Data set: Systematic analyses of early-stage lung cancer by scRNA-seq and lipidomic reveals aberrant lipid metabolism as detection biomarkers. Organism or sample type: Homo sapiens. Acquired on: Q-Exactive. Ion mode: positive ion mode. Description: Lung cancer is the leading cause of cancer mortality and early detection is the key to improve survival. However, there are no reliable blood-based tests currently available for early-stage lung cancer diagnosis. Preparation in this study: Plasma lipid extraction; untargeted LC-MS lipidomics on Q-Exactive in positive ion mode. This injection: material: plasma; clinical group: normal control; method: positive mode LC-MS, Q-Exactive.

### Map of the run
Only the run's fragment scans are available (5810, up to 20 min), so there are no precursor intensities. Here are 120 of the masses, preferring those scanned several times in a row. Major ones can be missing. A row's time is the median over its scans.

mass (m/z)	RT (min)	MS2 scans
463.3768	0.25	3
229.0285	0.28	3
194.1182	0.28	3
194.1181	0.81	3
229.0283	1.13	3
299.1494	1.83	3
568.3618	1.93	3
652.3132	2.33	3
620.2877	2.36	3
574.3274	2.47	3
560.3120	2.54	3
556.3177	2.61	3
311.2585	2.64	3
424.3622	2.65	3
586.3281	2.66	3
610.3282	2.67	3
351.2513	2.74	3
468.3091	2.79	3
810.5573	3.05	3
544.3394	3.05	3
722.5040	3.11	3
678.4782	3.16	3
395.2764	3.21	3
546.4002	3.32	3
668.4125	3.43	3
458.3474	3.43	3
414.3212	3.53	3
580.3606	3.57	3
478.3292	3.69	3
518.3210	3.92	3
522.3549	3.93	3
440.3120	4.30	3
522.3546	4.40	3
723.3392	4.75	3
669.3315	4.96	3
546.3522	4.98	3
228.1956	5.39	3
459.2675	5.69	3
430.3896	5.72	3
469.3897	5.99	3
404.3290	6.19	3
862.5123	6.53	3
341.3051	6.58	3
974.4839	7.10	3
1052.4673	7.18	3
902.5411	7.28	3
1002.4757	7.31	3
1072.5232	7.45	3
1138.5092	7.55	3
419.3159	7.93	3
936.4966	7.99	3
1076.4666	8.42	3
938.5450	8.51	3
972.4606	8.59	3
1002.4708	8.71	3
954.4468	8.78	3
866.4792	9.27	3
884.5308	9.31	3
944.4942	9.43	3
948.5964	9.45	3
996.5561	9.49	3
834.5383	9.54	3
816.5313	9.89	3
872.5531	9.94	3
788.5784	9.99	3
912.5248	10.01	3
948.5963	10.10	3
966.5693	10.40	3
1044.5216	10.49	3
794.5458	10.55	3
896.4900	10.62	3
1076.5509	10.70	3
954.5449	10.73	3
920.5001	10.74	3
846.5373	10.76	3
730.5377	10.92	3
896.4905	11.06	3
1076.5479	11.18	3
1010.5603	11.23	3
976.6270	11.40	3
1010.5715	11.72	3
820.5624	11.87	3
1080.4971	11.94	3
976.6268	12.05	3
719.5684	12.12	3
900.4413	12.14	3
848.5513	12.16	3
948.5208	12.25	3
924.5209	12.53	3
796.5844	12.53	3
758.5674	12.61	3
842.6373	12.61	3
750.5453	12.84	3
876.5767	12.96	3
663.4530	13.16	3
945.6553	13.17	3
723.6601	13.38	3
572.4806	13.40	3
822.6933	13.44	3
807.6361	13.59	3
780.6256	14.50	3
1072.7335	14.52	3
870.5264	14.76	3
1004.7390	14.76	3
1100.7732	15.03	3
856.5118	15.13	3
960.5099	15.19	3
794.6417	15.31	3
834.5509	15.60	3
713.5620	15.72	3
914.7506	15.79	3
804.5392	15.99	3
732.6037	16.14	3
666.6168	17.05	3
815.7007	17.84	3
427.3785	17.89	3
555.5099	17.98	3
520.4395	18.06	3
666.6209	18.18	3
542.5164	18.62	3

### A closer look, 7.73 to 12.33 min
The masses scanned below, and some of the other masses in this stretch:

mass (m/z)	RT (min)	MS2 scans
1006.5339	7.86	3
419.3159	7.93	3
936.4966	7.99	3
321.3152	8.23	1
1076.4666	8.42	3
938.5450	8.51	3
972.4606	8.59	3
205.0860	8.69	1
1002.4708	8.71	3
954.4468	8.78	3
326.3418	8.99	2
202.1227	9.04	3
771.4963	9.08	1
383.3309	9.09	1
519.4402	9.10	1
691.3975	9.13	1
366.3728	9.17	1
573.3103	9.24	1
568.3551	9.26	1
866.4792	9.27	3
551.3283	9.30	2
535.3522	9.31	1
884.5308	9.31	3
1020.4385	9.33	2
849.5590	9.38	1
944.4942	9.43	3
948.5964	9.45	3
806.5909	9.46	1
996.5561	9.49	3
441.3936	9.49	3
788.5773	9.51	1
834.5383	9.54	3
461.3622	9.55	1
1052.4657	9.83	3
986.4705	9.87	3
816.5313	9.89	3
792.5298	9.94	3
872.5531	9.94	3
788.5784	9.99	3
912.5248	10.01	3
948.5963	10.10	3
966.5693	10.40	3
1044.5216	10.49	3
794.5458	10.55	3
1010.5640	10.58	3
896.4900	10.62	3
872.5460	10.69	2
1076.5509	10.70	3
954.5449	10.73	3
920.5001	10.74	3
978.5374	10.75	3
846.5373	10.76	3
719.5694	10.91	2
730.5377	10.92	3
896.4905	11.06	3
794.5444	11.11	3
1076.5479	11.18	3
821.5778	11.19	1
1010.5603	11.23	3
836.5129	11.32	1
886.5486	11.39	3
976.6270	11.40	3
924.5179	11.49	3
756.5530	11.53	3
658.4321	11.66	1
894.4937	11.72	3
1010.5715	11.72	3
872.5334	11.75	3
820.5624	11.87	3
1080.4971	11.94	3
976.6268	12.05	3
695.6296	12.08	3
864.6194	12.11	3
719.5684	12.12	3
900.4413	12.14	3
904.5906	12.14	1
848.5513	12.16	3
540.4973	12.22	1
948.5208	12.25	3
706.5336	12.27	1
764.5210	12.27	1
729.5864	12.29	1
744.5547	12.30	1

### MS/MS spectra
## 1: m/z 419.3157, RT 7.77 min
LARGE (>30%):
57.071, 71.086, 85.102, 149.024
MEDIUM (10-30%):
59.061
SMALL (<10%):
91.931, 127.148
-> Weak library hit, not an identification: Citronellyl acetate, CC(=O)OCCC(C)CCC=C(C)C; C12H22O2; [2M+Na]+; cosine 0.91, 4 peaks. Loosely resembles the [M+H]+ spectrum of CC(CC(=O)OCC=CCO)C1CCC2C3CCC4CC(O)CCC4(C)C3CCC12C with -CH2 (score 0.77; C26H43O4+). Tentative formulas, best first: C26H43O4+ 0.87. Under C26H43O4+: assigned ions: 149.024 C8H5O3+, 127.148 C9H19+, 85.102 C6H13+, 71.086 C5H11+, 57.071 C4H9+.

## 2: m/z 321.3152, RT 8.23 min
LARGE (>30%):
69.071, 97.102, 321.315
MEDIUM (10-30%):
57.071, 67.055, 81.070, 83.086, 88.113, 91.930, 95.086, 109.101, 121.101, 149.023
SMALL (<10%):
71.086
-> The ion is C22H41O+. May be an in-source fragment. Estimated probability 1.00.
Peak formulas, by exact mass:
- m/z 57.071 C4H9+
- m/z 67.055 C5H7+
- m/z 69.071 C5H9+
- m/z 71.086 C5H11+
- m/z 81.070 C6H9+
- m/z 83.086 C6H11+
- m/z 95.086 C7H11+
- m/z 97.102 C7H13+
- m/z 109.101 C8H13+
- m/z 121.101 C9H13+
- m/z 321.315 C22H41O+ (precursor)

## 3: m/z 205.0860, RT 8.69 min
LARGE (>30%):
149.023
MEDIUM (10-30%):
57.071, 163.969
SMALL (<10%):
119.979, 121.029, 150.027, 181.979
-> Tentatively Monobutyl phthalate, CCCCOC(=O)c1ccccc1C(=O)O or a related isomer (C12H14O4, [M+H-H2O]+). Estimated probability 0.55.
Structure candidates for C12H14O4 [M+H-H2O]+, most likely first:
- Monobutyl phthalate, CCCCOC(=O)c1ccccc1C(=O)O: 0.21
- not listed: 0.79
Peak formulas, by exact mass:
- m/z 57.071 C4H9+
- m/z 121.029 C7H5O2+
- m/z 149.023 C8H5O3+

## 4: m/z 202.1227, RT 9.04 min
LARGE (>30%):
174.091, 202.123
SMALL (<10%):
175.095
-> Tentatively 6-ethoxy-2,4-dimethylquinoline, CCOc1ccc2nc(C)cc(C)c2c1 (C13H15NO, [M+H]+). Estimated probability 0.67.
Structure candidates for C13H15NO [M+H]+, most likely first:
- 6-ethoxy-2,4-dimethylquinoline, CCOc1ccc2nc(C)cc(C)c2c1: 0.67
- not listed: 0.33
Peak formulas, by exact mass:
- m/z 174.091 C11H12NO+
- m/z 202.123 C13H16NO+ (precursor)

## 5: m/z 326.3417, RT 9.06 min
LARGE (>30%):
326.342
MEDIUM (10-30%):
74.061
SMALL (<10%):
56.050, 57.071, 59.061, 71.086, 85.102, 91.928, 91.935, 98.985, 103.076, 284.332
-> Ion C21H44NO+, likely [M+H]+ of C21H43NO; structure open. Estimated probability 0.79.
Structure candidates for C21H43NO [M+H]+, most likely first:
- N-methyl-N-octadecylacetamide, CCCCCCCCCCCCCCCCCCN(C)C(C)=O: 0.06
- N-nonadecylacetamide, CCCCCCCCCCCCCCCCCCCNC(C)=O: 0.05
- not listed: 0.89
Peak formulas, by exact mass:
- m/z 56.050 C3H6N+
- m/z 57.071 C4H9+
- m/z 71.086 C5H11+
- m/z 74.061 C3H8NO+
- m/z 85.102 C6H13+
- m/z 284.332 C19H42N+
- m/z 326.342 C21H44NO+ (precursor)

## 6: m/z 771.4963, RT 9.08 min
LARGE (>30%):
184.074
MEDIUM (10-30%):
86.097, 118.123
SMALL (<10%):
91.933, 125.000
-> Fragments with one fitting formula: 118.123 C6H16NO+, 86.097 C5H12N+.

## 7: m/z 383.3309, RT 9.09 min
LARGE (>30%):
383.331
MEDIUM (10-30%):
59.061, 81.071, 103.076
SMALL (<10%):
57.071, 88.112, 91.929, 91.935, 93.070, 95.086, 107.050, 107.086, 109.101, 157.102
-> The ion is C27H43O+. This scan alone may not settle the call.

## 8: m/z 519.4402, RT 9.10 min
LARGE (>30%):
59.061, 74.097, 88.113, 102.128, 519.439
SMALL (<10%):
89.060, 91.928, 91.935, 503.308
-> Best ion formula, uncertain: C31H60NaO4+. This ion alone may not settle the call. Some main peaks are unassigned, so the spectrum may be mixed.

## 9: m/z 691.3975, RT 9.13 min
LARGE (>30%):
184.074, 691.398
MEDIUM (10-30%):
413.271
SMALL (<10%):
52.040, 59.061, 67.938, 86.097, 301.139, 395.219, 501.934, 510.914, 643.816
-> Fragments with one fitting formula: 86.097 C5H12N+, 59.061 C2H7N2+.

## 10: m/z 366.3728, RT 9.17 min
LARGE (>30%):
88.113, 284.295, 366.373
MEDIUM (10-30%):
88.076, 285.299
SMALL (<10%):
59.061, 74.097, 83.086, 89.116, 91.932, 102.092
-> Ion C24H48NO+, likely [M+H]+ of C24H47NO; structure open. Estimated probability 0.74.
Peak formulas, by exact mass:
- m/z 74.097 C4H12N+
- m/z 83.086 C6H11+
- m/z 88.076 C4H10NO+
- m/z 88.113 C5H14N+
- m/z 102.092 C5H12NO+
- m/z 284.295 C18H38NO+
- m/z 366.373 C24H48NO+ (precursor)

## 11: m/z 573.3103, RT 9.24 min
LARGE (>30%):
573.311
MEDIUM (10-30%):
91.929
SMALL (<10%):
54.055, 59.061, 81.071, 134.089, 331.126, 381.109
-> Best ion formula, uncertain: C34H47NaO4P+. This ion alone may not settle the call.

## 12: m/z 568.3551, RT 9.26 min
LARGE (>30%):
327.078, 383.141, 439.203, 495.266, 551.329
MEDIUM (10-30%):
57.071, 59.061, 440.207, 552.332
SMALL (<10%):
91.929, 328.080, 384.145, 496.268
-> Ion C34H51NO4P+, likely [M+NH4]+ of C34H47O4P; structure open. Estimated probability 0.89. Class: Organic phosphoric acids and derivatives.
Structure candidates for C34H47O4P [M+NH4]+, most likely first:
- bis(2,4-ditert-butylphenyl) phenyl phosphate, CC(C)(C)c1ccc(OP(=O)(Oc2ccccc2)Oc2ccc(C(C)(C)C)cc2C(C)(C)C)c(C(C)(C)C)c1: 0.44
- CC(C)(C)c1ccc(OP(=O)(Oc2ccc(C(C)(C)C)cc2)Oc2ccc(C(C)(C)C)cc2C(C)(C)C)cc1 (in silico): 0.04
- not listed: 0.52
Peak formulas, by exact mass:
- m/z 57.071 C4H9+
- m/z 327.078 C18H16O4P+
- m/z 383.141 C22H24O4P+
- m/z 439.203 C26H32O4P+
- m/z 495.266 C30H40O4P+
- m/z 551.329 C34H48O4P+

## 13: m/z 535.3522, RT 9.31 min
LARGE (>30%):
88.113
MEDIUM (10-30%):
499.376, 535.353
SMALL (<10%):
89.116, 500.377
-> Neutral losses: HCl to 499.376. Fragments with one fitting formula: 88.113 C5H14N+.

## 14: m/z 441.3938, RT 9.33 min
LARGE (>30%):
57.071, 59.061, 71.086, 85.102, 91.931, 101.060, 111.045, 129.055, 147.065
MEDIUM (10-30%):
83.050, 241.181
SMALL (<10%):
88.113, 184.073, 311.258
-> Ion C27H53O4+, likely [M+H]+ of C27H52O4; structure open. Estimated probability 0.90.
Structure candidates for C27H52O4 [M+H]+, most likely first:
- CCCCCCCCCCCCCOC(=O)CCCCC(=O)OCCCCCCCC (in silico): 0.14
- not listed: 0.86
Peak formulas, by exact mass:
- m/z 57.071 C4H9+
- m/z 71.086 C5H11+
- m/z 83.050 C5H7O+
- m/z 85.102 C6H13+
- m/z 101.060 C5H9O2+
- m/z 111.045 C6H7O2+
- m/z 129.055 C6H9O3+
- m/z 147.065 C6H11O4+
- m/z 241.181 C14H25O3+
- m/z 311.258 C19H35O3+

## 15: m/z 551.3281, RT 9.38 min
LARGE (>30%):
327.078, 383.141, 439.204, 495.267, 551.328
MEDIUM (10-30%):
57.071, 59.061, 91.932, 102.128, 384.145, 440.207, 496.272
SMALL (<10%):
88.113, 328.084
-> Comes out with scan 12, and together they fit one molecule, C34H47O4P, as [M+NH4]+ there and [M+H]+ here. Tentatively bis(2,4-ditert-butylphenyl) phenyl phosphate, CC(C)(C)c1ccc(OP(=O)(Oc2ccccc2)Oc2ccc(C(C)(C)C)cc2C(C)(C)C)c(C(C)(C)C)c1 (C34H47O4P, [M+H]+). Estimated probability 0.68.
Structure candidates for C34H47O4P [M+H]+, most likely first:
- bis(2,4-ditert-butylphenyl) phenyl phosphate, CC(C)(C)c1ccc(OP(=O)(Oc2ccccc2)Oc2ccc(C(C)(C)C)cc2C(C)(C)C)c(C(C)(C)C)c1: 0.68
- not listed: 0.32
Peak formulas, by exact mass:
- m/z 57.071 C4H9+
- m/z 327.078 C18H16O4P+
- m/z 383.141 C22H24O4P+
- m/z 439.204 C26H32O4P+
- m/z 495.267 C30H40O4P+
- m/z 551.328 C34H48O4P+ (precursor)

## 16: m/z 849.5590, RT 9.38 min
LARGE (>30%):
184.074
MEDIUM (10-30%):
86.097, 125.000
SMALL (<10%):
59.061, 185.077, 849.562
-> Fragments with one fitting formula: 86.097 C5H12N+, 59.061 C2H7N2+.

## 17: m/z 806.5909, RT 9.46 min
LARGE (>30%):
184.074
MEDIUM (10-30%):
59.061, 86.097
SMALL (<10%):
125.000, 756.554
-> Tentatively the lipid PC 35:1;O2 (C43H84NO10P, [M+H]+). Estimated probability 0.57.
Peak formulas, by exact mass:
- m/z 86.097 C5H12N+
- m/z 125.000 C2H6O4P+
- m/z 756.554 C42H79NO8P+

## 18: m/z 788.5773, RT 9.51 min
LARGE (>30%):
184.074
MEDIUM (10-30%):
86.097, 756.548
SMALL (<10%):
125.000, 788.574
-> Best ion formula, uncertain: C43H83NO9P+.
Peak formulas, by exact mass:
- m/z 86.097 C5H12N+
- m/z 125.000 C2H6O4P+
- m/z 788.574 C43H83NO9P+ (precursor)

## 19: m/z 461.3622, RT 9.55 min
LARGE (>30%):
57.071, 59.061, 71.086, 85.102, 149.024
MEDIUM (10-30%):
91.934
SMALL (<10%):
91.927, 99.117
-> The ion is C29H49O4+. Estimated probability 1.00.
Peak formulas, by exact mass:
- m/z 57.071 C4H9+
- m/z 71.086 C5H11+
- m/z 85.102 C6H13+
- m/z 99.117 C7H15+
- m/z 149.024 C8H5O3+

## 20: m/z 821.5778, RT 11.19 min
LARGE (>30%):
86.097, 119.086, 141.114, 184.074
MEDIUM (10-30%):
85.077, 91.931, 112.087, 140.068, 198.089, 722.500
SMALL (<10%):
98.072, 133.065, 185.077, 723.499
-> Tentatively the lipid PC 38:7 (C46H78NO8P, [M+NH4]+). This ion alone may not settle the call. Estimated probability 0.56.
Peak formulas, by exact mass:
- m/z 85.077 C4H9N2+
- m/z 86.097 C5H12N+
- m/z 119.086 C9H11+
- m/z 133.065 C9H9O+
- m/z 198.089 C6H17NO4P+
- m/z 722.500 C40H71N2O7P+•
- m/z 723.499 C41H72O8P+

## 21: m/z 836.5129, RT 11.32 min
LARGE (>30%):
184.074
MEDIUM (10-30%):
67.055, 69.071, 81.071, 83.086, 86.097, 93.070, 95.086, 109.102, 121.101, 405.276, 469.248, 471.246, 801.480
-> Neutral losses: H2O + NH3 to 801.480. Fragments with one fitting formula: 121.101 C9H13+, 109.102 C8H13+, 95.086 C7H11+, 93.070 C7H9+, 86.097 C5H12N+, 83.086 C6H11+, 81.071 C6H9+, 69.071 C5H9+, 67.055 C5H7+.

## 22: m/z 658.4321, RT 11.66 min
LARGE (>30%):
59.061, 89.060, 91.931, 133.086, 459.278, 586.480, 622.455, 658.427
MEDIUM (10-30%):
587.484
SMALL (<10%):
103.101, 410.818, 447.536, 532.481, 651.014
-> Neutral losses: HCl to 622.455. Fragments with one fitting formula: 89.060 C4H9O2+, 59.061 C2H7N2+.

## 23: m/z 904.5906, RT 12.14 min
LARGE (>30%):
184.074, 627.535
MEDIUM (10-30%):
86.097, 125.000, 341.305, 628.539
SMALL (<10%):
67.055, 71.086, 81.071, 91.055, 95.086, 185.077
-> Best ion formula, uncertain: C47H87NO13P+. Estimated probability 0.72.
Peak formulas, by exact mass:
- m/z 67.055 C5H7+
- m/z 71.086 C5H11+
- m/z 81.071 C6H9+
- m/z 86.097 C5H12N+
- m/z 91.055 C7H7+
- m/z 95.086 C7H11+
- m/z 125.000 C2H6O4P+
- m/z 341.305 C21H41O3+
- m/z 627.535 C41H71O4+

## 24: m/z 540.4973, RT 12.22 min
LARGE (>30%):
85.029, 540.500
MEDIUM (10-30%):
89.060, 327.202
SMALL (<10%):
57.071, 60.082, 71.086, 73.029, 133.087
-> Fragments are those of a acylcarnitine. Mass fits CAR 26:0, C33H65NO4, as [M+H]+. The spectrum gives chain length, not branching or attachment site.
Peak formulas, by exact mass:
- m/z 57.071 C4H9+
- m/z 60.082 C3H10N+
- m/z 71.086 C5H11+
- m/z 73.029 C3H5O2+
- m/z 85.029 C4H5O2+
- m/z 540.500 C33H66NO4+ (precursor)

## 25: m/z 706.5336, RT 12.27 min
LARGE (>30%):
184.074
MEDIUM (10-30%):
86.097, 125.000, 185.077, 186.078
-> [M+H]+ of PC 30:0, C38H76NO8P (rule-based lipid annotation).
Peak formulas, by exact mass:
- m/z 86.097 C5H12N+
- m/z 125.000 C2H6O4P+

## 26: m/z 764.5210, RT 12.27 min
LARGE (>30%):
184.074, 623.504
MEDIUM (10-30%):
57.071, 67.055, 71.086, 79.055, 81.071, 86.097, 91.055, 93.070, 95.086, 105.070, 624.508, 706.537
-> The ion is C43H75NO8P+. Estimated probability 0.98. Class: Glycerophospholipids.
Peak formulas, by exact mass:
- m/z 57.071 C4H9+
- m/z 67.055 C5H7+
- m/z 71.086 C5H11+
- m/z 79.055 C6H7+
- m/z 81.071 C6H9+
- m/z 86.097 C5H12N+
- m/z 91.055 C7H7+
- m/z 93.070 C7H9+
- m/z 95.086 C7H11+
- m/z 105.070 C8H9+

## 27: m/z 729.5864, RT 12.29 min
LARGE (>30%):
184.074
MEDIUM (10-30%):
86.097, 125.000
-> SM 36:2;O2, C41H81N2O6P, [M+H]+; sphingomyelin by its class-specific fragments.
Peak formulas, by exact mass:
- m/z 86.097 C5H12N+
- m/z 125.000 C2H6O4P+

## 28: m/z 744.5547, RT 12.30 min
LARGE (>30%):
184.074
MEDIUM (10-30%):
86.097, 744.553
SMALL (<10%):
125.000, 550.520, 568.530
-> The ion is C41H79NO8P+. Estimated probability 0.99.
Peak formulas, by exact mass:
- m/z 86.097 C5H12N+
- m/z 125.000 C2H6O4P+
- m/z 550.520 C35H68NO3+
- m/z 568.530 C35H70NO4+
- m/z 744.553 C41H79NO8P+ (precursor)

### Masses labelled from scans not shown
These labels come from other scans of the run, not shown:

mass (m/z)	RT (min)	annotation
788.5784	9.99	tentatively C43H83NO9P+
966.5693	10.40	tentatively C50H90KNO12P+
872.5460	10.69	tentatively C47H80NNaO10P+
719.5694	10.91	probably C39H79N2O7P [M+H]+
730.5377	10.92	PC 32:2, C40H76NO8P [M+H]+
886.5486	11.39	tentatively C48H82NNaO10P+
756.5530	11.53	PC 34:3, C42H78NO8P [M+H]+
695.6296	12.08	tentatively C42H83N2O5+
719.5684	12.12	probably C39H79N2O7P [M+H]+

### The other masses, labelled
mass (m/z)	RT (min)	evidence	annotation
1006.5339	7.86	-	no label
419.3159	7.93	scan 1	no label
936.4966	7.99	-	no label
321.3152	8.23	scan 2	C22H41O+
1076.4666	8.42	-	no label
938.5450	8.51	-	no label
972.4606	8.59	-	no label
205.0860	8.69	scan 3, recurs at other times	tentatively Monobutyl phthalate or an isomer, C12H14O4 [M+H-H2O]+, usually a lab contaminant (perhaps background, or a peak's tail)
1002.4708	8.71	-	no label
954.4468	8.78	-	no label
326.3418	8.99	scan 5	probably C21H43NO [M+H]+
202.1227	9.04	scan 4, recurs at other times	tentatively 6-ethoxy-2,4-dimethylquinoline, C13H15NO [M+H]+ (perhaps background, or a peak's tail)
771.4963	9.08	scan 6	no label
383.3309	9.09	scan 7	probably C27H43O+
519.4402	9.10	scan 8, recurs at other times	tentatively C31H60NaO4+ (the spectrum may be mixed) (perhaps background, or a peak's tail)
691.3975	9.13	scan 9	no label
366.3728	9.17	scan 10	probably C24H47NO [M+H]+
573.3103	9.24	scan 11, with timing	probably [M+Na]+ of the molecule that gives 551.3283 (tentatively bis(2,4-ditert-butylphenyl) phenyl phosphate), usually a lab contaminant
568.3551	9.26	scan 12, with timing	probably [M+NH4]+ of the molecule that gives 551.3283 (tentatively bis(2,4-ditert-butylphenyl) phenyl phosphate), usually a lab contaminant
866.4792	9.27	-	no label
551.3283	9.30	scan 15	tentatively bis(2,4-ditert-butylphenyl) phenyl phosphate, C34H47O4P [M+H]+, usually a lab contaminant
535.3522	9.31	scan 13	no label
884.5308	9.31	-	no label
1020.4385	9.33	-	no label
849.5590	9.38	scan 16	no label
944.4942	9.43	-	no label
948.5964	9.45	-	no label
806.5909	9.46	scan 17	tentatively PC 35:1;O2, C43H84NO10P [M+H]+
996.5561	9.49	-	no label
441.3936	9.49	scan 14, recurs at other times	probably C27H52O4 [M+H]+ (perhaps background, or a peak's tail)
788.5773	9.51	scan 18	tentatively C43H83NO9P+
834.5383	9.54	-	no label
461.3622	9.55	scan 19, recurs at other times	C29H49O4+ (perhaps background, or a peak's tail)
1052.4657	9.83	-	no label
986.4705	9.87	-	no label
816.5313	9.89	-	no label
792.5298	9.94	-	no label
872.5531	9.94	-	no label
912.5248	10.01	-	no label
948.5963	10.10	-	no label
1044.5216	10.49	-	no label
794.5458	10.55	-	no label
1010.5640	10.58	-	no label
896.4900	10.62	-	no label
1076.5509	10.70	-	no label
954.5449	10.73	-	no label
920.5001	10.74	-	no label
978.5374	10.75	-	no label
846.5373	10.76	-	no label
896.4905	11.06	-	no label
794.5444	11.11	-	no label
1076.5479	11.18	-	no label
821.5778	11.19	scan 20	tentatively PC 38:7, C46H78NO8P [M+NH4]+
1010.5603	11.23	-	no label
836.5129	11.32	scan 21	no label
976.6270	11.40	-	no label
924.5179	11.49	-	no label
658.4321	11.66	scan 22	no label
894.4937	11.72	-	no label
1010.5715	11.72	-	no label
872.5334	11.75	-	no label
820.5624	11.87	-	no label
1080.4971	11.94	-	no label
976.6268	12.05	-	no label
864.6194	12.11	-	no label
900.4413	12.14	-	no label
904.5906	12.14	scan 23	tentatively C47H87NO13P+
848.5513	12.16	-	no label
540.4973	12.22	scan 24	CAR 26:0, C33H65NO4 [M+H]+
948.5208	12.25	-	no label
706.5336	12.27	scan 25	PC 30:0, C38H76NO8P [M+H]+
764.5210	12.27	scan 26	C43H75NO8P+
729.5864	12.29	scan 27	SM 36:2;O2, C41H81N2O6P [M+H]+
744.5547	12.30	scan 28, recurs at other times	C41H79NO8P+ (perhaps background, or a peak's tail)

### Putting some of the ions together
- At 9.30 min, 3 masses probably come from one molecule, tentatively bis(2,4-ditert-butylphenyl) phenyl phosphate (C34H47O4P), usually a lab contaminant: 551.3283 [M+H]+, 573.3103 [M+Na]+ and 568.3551 [M+NH4]+.